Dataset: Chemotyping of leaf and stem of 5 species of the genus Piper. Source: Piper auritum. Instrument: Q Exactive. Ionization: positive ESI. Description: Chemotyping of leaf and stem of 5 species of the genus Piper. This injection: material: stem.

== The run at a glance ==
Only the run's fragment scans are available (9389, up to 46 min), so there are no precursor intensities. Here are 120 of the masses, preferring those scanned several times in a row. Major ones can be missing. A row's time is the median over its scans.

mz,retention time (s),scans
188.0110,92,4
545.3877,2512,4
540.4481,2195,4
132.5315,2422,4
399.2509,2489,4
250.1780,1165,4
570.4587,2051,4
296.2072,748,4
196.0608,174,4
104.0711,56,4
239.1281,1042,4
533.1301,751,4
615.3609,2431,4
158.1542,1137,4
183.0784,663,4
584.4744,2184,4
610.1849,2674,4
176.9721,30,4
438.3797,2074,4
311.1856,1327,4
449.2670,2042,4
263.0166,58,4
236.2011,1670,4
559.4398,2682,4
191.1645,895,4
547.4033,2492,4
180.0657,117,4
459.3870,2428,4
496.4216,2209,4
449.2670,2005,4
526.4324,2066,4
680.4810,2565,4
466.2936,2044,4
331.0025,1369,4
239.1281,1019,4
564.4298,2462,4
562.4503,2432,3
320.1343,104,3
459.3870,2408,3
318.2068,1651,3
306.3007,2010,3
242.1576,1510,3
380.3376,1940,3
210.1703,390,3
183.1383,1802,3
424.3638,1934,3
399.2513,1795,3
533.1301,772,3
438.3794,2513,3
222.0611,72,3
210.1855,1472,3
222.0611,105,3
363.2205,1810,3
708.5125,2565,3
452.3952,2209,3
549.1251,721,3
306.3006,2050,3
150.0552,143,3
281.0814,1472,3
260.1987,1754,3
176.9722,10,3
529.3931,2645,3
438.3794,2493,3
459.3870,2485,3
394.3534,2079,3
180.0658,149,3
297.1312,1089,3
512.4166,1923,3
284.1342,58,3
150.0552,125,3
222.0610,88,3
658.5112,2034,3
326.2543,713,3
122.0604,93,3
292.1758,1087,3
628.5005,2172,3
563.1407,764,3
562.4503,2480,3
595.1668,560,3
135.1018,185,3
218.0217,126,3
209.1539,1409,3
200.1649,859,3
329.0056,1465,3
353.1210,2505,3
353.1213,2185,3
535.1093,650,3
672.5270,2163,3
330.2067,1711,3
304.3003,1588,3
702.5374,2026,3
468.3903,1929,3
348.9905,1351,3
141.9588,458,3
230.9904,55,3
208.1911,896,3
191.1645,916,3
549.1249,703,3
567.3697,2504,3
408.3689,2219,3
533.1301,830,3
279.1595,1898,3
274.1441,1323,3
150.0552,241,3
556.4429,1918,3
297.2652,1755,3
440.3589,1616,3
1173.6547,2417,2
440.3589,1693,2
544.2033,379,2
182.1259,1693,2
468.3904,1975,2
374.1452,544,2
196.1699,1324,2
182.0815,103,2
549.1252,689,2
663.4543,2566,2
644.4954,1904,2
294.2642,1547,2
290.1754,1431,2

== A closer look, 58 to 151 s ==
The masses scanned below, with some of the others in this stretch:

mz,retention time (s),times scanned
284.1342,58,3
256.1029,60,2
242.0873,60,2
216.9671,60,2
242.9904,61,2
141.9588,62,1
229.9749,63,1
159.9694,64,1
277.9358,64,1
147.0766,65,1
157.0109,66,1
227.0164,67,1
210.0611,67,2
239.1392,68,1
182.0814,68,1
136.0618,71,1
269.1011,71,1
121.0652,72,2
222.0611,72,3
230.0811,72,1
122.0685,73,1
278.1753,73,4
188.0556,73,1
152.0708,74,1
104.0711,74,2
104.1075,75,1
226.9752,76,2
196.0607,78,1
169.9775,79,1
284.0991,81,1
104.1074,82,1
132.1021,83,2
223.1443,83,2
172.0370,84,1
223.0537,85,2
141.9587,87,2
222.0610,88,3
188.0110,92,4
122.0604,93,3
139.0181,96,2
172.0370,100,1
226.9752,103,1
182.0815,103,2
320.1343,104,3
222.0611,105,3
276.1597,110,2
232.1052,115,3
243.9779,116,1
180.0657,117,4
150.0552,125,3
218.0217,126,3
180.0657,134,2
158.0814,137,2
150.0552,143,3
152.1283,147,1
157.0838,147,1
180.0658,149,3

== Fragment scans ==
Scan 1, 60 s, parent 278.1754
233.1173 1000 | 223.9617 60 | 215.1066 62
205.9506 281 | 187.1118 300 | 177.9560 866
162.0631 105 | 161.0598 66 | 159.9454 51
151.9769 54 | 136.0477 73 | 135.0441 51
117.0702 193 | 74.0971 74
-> The ion is C16H24NO3+. Confidence 0.99.
Peak assignments:
- 74.0971 C4H12N+
- 117.0702 C9H9+ (C7H15NO3 lost)
- 135.0441 C8H7O2+ (C8H17NO lost)
- 161.0598 C10H9O2+ (C6H15NO lost)
- 187.1118 C13H15O+ (C3H9NO2 lost)
- 215.1066 C14H15O2+
- 233.1173 C14H17O3+ (C2H7N lost)

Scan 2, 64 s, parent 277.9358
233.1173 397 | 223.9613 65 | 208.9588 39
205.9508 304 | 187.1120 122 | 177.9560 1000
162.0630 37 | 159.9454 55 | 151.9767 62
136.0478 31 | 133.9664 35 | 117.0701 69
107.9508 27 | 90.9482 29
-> Likely inorganic or metal-containing ion. Confidence 0.65.

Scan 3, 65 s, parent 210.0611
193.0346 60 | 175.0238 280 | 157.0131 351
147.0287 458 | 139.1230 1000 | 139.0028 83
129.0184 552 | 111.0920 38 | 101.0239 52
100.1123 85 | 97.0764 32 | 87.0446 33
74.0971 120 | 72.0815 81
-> Tentatively Citric acid, O=C(O)CC(O)(CC(=O)O)C(=O)O (C6H8O7, [M+NH4]+). Confidence 0.57.
Ranked candidates for C6H8O7 [M+NH4]+:
- 57% Citric acid, O=C(O)CC(O)(CC(=O)O)C(=O)O
- 8% 2-(dioxiran-3-ylmethyl)-2-hydroxybutanedioic acid, O=C(O)CC(O)(CC1OO1)C(=O)O
- 5% 1-hydroxypropane-1,1,3-tricarboxylic acid, O=C(O)CCC(O)(C(=O)O)C(=O)O
- 4% 2-[(3R)-3,5,5-trihydroxy-2-oxooxolan-3-yl]acetic acid, O=C(O)CC1(O)CC(O)(O)OC1=O
- 4% 3,4,5,6-tetrahydroxy-3,4-dihydro-2H-pyran-2-carboxylic acid, O=C(O)C1OC(O)=C(O)C(O)C1O
- 22% other
Peak assignments:
- 101.0239 C4H5O3+ (C2H7NO4 lost)
- 129.0184 C5H5O4+
- 147.0287 C5H7O5+ (CH5NO2 lost)
- 157.0131 C6H5O5+ (2 H2O + NH3 lost)
- 175.0238 C6H7O6+ (H2O + NH3 lost)
- 193.0346 C6H9O7+ (NH3 lost)

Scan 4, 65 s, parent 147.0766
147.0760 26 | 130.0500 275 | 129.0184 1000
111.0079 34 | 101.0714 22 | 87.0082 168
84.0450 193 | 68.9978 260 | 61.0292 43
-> Likely Glutamine, NC(=O)CCC(N)C(=O)O (C5H10N2O3, [M+H]+). Some main peaks are unassigned, so the spectrum may be mixed.

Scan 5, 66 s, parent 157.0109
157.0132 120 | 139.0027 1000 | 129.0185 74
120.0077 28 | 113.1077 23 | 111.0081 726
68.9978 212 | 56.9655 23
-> The ion is C6H5O5+. Confidence 0.92.
Peak assignments:
- 68.9978 C3HO2+ (C3H4O3 lost)
- 111.0081 C5H3O3+ (CH2O2 lost)
- 129.0185 C5H5O4+ (CO lost)
- 157.0132 C6H5O5+ (precursor)

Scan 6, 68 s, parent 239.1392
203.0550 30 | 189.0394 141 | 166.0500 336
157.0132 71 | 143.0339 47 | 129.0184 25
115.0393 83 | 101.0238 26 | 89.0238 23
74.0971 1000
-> Low-mass fragments fit 115.0393 C5H7O3+. No confident formula. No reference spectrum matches.

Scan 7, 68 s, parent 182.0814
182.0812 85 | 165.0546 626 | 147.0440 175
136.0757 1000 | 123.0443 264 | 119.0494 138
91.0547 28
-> Level 2: Tyrosine | C9H11NO3 | [M+H]+ | NC(Cc1ccc(O)cc1)C(=O)O. Compound class: Carboxylic acids and derivatives.
Peak assignments:
- 91.0547 C7H7+ (C2H5NO3 lost)
- 119.0494 C8H7O+ (CH5NO2 lost)
- 123.0443 C7H7O2+ (C2H5NO lost)
- 136.0757 C8H10NO+ (CH2O2 lost)
- 147.0440 C9H7O2+ (H2O + NH3 lost)
- 165.0546 C9H9O3+ (NH3 lost)
- 182.0812 C9H12NO3+ (precursor)

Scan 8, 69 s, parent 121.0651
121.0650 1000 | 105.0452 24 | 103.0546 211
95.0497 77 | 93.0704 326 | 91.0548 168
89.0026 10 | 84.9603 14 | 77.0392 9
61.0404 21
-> The ion is C8H9O+. Confidence 1.00.
Peak assignments:
- 91.0548 C7H7+ (CH2O lost)
- 93.0704 C7H9+ (CO lost)
- 95.0497 C6H7O+ (C2H2 lost)
- 103.0546 C8H7+ (H2O lost)
- 121.0650 C8H9O+ (precursor)

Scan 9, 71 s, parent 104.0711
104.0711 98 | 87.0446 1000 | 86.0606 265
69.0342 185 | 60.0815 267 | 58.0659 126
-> Neutral formula C4H9NO2 ([M+H]+); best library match gamma-Aminobutyric acid, SMILES NCCCC(=O)O. Belongs to Carboxylic acids and derivatives.
Peak assignments:
- 60.0815 C3H10N+ (CO2 lost)
- 69.0342 C4H5O+ (H2O + NH3 lost)
- 86.0606 C4H8NO+ (H2O lost)
- 87.0446 C4H7O2+ (NH3 lost)
- 104.0711 C4H10NO2+ (precursor)

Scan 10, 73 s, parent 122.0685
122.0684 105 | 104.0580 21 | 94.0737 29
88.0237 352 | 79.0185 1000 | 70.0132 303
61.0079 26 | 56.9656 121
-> Best ion formula, uncertain: C8H9O+. The selected precursor is its M+1 isotope peak. Confidence 0.55.

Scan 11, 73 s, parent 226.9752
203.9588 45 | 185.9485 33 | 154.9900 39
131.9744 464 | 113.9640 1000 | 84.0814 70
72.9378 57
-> Likely inorganic or metal-containing ion. Confidence 0.80.

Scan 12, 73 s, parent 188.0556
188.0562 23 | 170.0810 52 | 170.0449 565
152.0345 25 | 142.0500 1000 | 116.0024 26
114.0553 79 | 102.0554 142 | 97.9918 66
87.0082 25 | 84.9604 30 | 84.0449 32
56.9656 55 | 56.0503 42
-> The ion is C7H10NO5+. Confidence 0.99. Likely class: Carboxylic acids and derivatives.
Ranked candidates for C7H9NO5 [M+H]+:
- 22% Macpca, O=C(O)CC(=O)NC1(C(=O)O)CC1
- 78% other
Peak assignments:
- 56.0503 C3H6N+ (C4H4O5 lost)
- 102.0554 C4H8NO2+ (C3H2O3 lost)
- 114.0553 C5H8NO2+ (C2H2O3 lost)
- 142.0500 C6H8NO3+ (CH2O2 lost)
- 170.0449 C7H8NO4+ (H2O lost)
- 188.0562 C7H10NO5+ (precursor)

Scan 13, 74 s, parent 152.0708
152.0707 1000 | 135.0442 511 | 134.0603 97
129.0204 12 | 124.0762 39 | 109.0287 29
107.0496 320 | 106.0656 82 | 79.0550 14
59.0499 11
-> [M+H-H2O]+ of Norepinephrine (C8H11NO3); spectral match. NCC(O)c1ccc(O)c(O)c1. (Benzenoids / Phenols).
Peak assignments:
- 79.0550 C6H7+ (C2H3NO2 lost)
- 106.0656 C7H8N+ (CH2O2 lost)
- 107.0496 C7H7O+ (CH3NO lost)
- 109.0287 C6H5O2+ (C2H5N lost)
- 134.0603 C8H8NO+ (H2O lost)
- 135.0442 C8H7O2+ (NH3 lost)
- 152.0707 C8H10NO2+ (precursor)

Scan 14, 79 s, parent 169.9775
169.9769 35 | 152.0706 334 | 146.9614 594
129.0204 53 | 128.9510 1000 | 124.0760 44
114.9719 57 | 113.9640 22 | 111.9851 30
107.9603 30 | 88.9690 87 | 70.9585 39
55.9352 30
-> Likely inorganic or metal-containing ion. Confidence 0.80.

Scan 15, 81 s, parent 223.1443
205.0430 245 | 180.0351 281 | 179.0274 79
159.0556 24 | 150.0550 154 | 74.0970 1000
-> Best ion formula, uncertain: C12H19N2O2+. This scan alone may not settle the call. Confidence 0.74.
Peak assignments:
- 74.0970 C4H12N+ (C8H7NO2 lost)
- 150.0550 C8H8NO2+ (C4H11N lost)

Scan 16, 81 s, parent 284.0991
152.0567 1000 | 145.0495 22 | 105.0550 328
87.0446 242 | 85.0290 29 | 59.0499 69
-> Tentatively Guanosine, Nc1nc2c(ncn2C2OC(CO)C(O)C2O)c(=O)[nH]1 or a related isomer (C10H13N5O5, [M+H]+). Confidence 0.54. Likely class: Purine nucleosides.
Ranked candidates for C10H13N5O5 [M+H]+:
- 15% Guanosine, Nc1nc2c(ncn2C2OC(CO)C(O)C2O)c(=O)[nH]1
- 4% O=c1[nH]c(NC2OCC(O)C(O)C2O)nc2nc[nH]c12
- 3% Crotonoside, Nc1nc(O)nc2c1ncn2C1OC(CO)C(O)C1O
- 78% other
Peak assignments:
- 59.0499 C3H7O+
- 87.0446 C4H7O2+ (C6H7N5O3 lost)
- 105.0550 C4H9O3+ (C6H5N5O2 lost)
- 152.0567 C5H6N5O+ (C5H8O4 lost)

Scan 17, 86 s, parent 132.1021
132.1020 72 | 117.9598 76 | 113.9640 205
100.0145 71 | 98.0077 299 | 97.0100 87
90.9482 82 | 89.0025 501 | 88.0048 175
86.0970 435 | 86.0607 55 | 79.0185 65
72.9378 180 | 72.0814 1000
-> Likely formula C6H13NO2 ([M+H]+, ion C6H14NO2+). Confidence 0.91.
Peak assignments:
- 72.0814 C4H10N+ (C2H4O2 lost)
- 86.0607 C4H8NO+ (C2H6O lost)
- 86.0970 C5H12N+ (CH2O2 lost)
- 132.1020 C6H14NO2+ (precursor)

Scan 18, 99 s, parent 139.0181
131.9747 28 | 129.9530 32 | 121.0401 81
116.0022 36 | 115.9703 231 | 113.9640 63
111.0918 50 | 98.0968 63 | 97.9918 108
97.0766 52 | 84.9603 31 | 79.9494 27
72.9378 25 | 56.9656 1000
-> No confident formula. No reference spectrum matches.

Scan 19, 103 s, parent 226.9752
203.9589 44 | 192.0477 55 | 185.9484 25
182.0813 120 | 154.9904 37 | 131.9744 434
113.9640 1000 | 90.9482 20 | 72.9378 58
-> Likely inorganic or metal-containing ion. Confidence 0.80.

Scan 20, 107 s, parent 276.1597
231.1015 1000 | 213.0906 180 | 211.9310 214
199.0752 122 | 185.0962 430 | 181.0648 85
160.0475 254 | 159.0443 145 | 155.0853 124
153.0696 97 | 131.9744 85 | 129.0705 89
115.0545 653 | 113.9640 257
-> The ion is C16H22NO3+. Confidence 0.99.
Peak assignments:
- 115.0545 C9H7+ (C7H15NO3 lost)
- 129.0705 C10H9+ (C6H13NO3 lost)
- 155.0853 C12H11+ (C4H11NO3 lost)
- 159.0443 C10H7O2+ (C6H15NO lost)
- 181.0648 C13H9O+
- 185.0962 C13H13O+ (C3H9NO2 lost)
- 199.0752 C13H11O2+
- 213.0906 C14H13O2+
- 231.1015 C14H15O3+ (C2H7N lost)

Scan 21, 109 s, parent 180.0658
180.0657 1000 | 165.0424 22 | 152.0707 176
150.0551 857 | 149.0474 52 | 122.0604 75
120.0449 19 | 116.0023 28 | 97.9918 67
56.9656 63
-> The ion is C9H10NO3+. Confidence 0.99.
Peak assignments:
- 122.0604 C7H8NO+ (C2H2O2 lost)
- 150.0551 C8H8NO2+ (CH2O lost)
- 152.0707 C8H10NO2+ (CO lost)
- 180.0657 C9H10NO3+ (precursor)

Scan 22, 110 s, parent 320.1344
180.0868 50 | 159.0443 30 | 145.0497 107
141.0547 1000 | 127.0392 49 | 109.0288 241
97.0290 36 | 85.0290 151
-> The ion is C13H22NO8+. Confidence 1.00. Likely class: Organooxygen compounds.
Peak assignments:
- 85.0290 C4H5O2+
- 109.0288 C6H5O2+
- 127.0392 C6H7O3+ (C7H15NO5 lost)
- 141.0547 C7H9O3+ (C6H13NO5 lost)
- 145.0497 C6H9O4+ (C7H13NO4 lost)
- 180.0868 C6H14NO5+ (C7H8O3 lost)

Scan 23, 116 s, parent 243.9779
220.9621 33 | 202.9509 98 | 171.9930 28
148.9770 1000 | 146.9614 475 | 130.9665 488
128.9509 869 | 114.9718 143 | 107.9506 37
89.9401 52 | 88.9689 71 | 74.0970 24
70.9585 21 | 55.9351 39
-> Likely inorganic or metal-containing ion. Confidence 0.80.

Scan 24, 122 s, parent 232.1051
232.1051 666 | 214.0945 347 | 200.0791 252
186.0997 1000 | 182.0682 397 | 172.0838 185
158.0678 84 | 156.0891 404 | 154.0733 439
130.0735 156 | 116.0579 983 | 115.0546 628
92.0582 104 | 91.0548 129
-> The ion is C14H15O3+. The selected precursor is its M+1 isotope peak.

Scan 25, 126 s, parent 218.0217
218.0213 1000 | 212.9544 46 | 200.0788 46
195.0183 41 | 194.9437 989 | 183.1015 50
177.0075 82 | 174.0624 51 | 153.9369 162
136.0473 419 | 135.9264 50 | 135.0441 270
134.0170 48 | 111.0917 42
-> The ion is C9H9KNO3+. This ion alone may not settle the call.

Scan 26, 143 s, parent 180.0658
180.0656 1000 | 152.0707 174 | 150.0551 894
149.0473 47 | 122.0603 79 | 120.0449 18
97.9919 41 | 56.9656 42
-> The ion is C9H10NO3+. Confidence 0.99.
Peak assignments:
- 122.0603 C7H8NO+ (C2H2O2 lost)
- 150.0551 C8H8NO2+ (CH2O lost)
- 152.0707 C8H10NO2+ (CO lost)
- 180.0656 C9H10NO3+ (precursor)

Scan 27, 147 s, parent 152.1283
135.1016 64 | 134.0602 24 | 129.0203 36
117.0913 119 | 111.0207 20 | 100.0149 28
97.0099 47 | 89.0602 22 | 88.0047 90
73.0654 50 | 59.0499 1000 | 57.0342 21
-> Likely formula C6H14O3 ([M+NH4]+, ion C6H18NO3+). Confidence 0.96. Likely class: Organooxygen compounds.
Peak assignments:
- 59.0499 C3H7O+
- 73.0654 C4H9O+
- 117.0913 C6H13O2+ (H2O + NH3 lost)
- 135.1016 C6H15O3+ (NH3 lost)

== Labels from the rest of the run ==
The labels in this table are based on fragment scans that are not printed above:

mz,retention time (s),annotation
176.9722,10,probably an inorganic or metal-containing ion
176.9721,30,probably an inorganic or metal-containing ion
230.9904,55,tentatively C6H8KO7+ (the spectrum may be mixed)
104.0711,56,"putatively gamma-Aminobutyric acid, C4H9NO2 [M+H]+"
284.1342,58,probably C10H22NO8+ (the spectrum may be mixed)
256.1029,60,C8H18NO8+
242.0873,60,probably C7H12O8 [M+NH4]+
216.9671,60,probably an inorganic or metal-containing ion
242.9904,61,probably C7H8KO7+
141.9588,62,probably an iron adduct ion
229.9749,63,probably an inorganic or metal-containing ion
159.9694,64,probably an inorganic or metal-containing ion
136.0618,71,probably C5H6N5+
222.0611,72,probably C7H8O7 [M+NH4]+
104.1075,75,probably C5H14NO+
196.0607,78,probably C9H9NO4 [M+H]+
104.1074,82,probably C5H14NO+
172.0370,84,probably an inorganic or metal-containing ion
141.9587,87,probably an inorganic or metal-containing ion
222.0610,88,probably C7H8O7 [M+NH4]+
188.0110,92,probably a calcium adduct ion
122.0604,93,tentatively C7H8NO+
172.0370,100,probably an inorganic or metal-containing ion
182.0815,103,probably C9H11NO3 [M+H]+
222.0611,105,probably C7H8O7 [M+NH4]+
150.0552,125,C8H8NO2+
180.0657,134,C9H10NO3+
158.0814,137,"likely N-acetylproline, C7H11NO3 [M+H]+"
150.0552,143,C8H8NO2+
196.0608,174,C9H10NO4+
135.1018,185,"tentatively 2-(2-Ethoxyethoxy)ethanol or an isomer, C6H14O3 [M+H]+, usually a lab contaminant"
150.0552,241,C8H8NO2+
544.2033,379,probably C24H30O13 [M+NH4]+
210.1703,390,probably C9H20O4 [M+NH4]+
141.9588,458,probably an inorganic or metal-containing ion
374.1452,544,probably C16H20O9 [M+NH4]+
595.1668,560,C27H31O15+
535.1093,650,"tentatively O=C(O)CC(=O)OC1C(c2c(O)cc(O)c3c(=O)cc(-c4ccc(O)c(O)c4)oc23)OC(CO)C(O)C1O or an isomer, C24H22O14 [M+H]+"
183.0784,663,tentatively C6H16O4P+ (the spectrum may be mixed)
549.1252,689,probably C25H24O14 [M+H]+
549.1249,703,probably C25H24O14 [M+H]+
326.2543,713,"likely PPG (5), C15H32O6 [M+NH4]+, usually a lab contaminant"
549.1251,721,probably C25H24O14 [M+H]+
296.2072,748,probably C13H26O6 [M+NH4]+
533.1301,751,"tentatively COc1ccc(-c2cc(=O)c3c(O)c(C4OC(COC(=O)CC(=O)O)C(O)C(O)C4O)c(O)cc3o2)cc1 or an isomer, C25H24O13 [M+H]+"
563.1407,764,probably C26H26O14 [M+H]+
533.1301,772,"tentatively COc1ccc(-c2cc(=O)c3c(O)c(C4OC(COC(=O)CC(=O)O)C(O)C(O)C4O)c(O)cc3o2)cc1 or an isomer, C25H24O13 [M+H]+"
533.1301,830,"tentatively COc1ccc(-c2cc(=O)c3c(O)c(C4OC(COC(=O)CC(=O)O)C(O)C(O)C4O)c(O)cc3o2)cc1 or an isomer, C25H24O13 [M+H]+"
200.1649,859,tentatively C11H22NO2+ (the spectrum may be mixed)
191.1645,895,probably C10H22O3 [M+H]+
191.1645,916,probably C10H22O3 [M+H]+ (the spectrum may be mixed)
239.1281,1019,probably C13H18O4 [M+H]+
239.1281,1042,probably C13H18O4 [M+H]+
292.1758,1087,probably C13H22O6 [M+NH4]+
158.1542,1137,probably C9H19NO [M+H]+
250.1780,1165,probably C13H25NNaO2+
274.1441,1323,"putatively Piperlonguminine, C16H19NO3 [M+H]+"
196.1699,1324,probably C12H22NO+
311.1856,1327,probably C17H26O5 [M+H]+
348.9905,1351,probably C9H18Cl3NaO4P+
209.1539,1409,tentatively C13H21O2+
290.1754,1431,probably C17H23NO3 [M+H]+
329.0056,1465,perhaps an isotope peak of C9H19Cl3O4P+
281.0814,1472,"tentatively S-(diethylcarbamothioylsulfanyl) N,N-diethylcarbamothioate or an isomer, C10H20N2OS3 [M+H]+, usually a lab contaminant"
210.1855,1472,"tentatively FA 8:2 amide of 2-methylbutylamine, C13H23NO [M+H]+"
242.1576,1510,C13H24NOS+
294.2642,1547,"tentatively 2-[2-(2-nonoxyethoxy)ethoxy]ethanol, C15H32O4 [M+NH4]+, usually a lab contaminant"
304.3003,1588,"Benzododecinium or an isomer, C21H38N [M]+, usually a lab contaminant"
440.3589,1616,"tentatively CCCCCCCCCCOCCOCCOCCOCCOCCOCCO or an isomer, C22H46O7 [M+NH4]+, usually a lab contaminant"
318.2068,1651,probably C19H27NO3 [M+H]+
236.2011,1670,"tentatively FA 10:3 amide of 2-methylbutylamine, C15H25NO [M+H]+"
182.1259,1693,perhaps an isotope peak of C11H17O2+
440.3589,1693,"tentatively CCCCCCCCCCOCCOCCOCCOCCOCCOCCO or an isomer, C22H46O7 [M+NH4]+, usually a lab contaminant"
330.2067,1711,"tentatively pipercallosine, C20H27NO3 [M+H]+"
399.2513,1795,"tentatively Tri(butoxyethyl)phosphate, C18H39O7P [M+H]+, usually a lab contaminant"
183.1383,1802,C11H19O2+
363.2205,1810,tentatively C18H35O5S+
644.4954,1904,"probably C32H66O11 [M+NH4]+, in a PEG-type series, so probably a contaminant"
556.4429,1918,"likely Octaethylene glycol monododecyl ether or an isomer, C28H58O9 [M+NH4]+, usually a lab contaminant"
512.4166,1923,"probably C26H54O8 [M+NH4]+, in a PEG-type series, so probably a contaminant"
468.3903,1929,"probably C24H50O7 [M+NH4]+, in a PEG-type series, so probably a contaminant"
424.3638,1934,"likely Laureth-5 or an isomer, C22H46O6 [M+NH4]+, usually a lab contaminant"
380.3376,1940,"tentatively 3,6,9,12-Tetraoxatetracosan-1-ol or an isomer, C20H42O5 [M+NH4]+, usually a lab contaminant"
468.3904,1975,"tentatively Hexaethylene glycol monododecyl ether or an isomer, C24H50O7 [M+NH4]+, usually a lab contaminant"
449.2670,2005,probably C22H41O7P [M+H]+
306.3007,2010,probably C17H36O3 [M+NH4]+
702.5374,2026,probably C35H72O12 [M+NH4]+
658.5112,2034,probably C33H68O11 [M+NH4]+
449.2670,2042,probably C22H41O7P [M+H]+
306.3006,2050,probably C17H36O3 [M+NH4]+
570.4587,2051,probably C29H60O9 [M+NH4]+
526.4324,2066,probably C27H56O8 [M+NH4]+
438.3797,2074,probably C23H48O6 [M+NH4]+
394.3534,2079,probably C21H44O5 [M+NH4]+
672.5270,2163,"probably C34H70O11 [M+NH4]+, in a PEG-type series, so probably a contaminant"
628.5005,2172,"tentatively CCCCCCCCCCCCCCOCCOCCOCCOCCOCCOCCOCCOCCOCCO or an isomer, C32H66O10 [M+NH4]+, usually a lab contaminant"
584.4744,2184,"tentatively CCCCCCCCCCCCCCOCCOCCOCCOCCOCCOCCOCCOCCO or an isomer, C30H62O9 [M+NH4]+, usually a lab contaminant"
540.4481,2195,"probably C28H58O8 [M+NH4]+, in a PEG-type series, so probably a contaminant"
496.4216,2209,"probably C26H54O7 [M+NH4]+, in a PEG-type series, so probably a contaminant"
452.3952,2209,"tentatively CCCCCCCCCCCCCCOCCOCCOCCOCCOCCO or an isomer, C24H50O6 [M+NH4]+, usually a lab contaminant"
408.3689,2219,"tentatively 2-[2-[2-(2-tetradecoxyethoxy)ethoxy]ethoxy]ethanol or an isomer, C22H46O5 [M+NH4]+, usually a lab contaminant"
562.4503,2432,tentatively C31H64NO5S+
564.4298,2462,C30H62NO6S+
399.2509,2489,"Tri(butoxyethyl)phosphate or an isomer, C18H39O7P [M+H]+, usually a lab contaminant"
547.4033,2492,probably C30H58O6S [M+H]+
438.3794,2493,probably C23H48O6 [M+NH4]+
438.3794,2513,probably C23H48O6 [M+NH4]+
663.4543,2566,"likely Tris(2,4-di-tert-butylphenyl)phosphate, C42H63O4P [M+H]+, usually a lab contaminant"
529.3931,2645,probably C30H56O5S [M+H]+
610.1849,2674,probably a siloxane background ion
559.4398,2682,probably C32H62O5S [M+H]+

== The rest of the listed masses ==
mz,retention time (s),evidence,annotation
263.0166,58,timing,probably [M+K]+ of the molecule that gives 242.0873 (C7H12O8)
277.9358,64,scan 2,probably an inorganic or metal-containing ion
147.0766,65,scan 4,"likely Glutamine, C5H10N2O3 [M+H]+ (the spectrum may be mixed)"
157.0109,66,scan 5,C6H5O5+
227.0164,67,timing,probably [M+Na]+ of the molecule that gives 222.0611 (C7H8O7)
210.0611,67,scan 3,"tentatively Citric acid, C6H8O7 [M+NH4]+"
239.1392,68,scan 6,unknown
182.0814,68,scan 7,"putatively Tyrosine, C9H11NO3 [M+H]+"
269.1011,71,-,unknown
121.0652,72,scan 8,C8H9O+
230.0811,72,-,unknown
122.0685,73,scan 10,perhaps an isotope peak of C8H9O+
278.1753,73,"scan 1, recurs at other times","C16H24NO3+ (perhaps background, or a peak's tail)"
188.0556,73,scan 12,C7H10NO5+
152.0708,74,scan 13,"putatively Norepinephrine, C8H11NO3 [M+H-H2O]+"
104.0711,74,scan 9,"putatively gamma-Aminobutyric acid, C4H9NO2 [M+H]+"
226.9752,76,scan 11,probably an inorganic or metal-containing ion
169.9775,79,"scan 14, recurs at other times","probably an inorganic or metal-containing ion (perhaps background, or a peak's tail)"
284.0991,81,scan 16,"tentatively Guanosine or an isomer, C10H13N5O5 [M+H]+"
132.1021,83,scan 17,probably C6H13NO2 [M+H]+
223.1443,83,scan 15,tentatively C12H19N2O2+
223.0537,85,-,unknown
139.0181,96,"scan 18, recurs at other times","unknown (perhaps background, or a peak's tail)"
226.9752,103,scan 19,probably an inorganic or metal-containing ion
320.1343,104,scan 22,C13H22NO8+
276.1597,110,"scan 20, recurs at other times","C16H22NO3+ (perhaps background, or a peak's tail)"
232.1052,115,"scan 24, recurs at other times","perhaps an isotope peak of C14H15O3+ (perhaps background, or a peak's tail)"
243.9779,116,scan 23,probably an inorganic or metal-containing ion
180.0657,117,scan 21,C9H10NO3+
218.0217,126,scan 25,probably C9H9KNO3+
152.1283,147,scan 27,probably C6H14O3 [M+NH4]+
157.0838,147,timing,probably [M+Na]+ of the molecule that gives 152.1283 (C6H14O3)
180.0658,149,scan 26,C9H10NO3+
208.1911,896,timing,probably [M+NH4]+ of the molecule that gives 191.1645 (C10H22O3)
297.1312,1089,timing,probably [M+Na]+ of the molecule that gives 292.1758 (C13H22O6)
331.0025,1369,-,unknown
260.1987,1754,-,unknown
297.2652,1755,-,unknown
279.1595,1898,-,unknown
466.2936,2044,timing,probably [M+NH4]+ of the molecule that gives 449.2670 (C22H41O7P)
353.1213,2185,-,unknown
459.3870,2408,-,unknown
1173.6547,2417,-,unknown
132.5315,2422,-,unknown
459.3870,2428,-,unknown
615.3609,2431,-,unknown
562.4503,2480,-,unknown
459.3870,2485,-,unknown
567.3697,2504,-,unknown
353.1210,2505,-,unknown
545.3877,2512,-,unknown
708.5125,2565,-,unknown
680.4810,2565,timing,"probably [M+NH4]+ of the molecule that gives 663.4543 (likely Tris(2,4-di-tert-butylphenyl)phosphate), usually a lab contaminant"

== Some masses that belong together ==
- At 60 s, 2 masses probably come from one molecule, C7H12O8: 242.0873 [M+NH4]+ and 263.0166 [M+K]+.
- At 72 s, 2 masses probably come from one molecule, C7H8O7: 222.0611 [M+NH4]+ and 227.0164 [M+Na]+.
- At 147 s, 2 masses probably come from one molecule, C6H14O3: 152.1283 [M+NH4]+ and 157.0838 [M+Na]+.
- At 895 s, 2 masses probably come from one molecule, C10H22O3: 191.1645 [M+H]+ and 208.1911 [M+NH4]+.
- At 1087 s, 2 masses probably come from one molecule, C13H22O6: 292.1758 [M+NH4]+ and 297.1312 [M+Na]+.
- At 2042 s, 2 masses probably come from one molecule, C22H41O7P: 449.2670 [M+H]+ and 466.2936 [M+NH4]+.
- At 2566 s, 2 masses probably come from one molecule, likely Tris(2,4-di-tert-butylphenyl)phosphate (C42H63O4P), usually a lab contaminant: 663.4543 [M+H]+ and 680.4810 [M+NH4]+.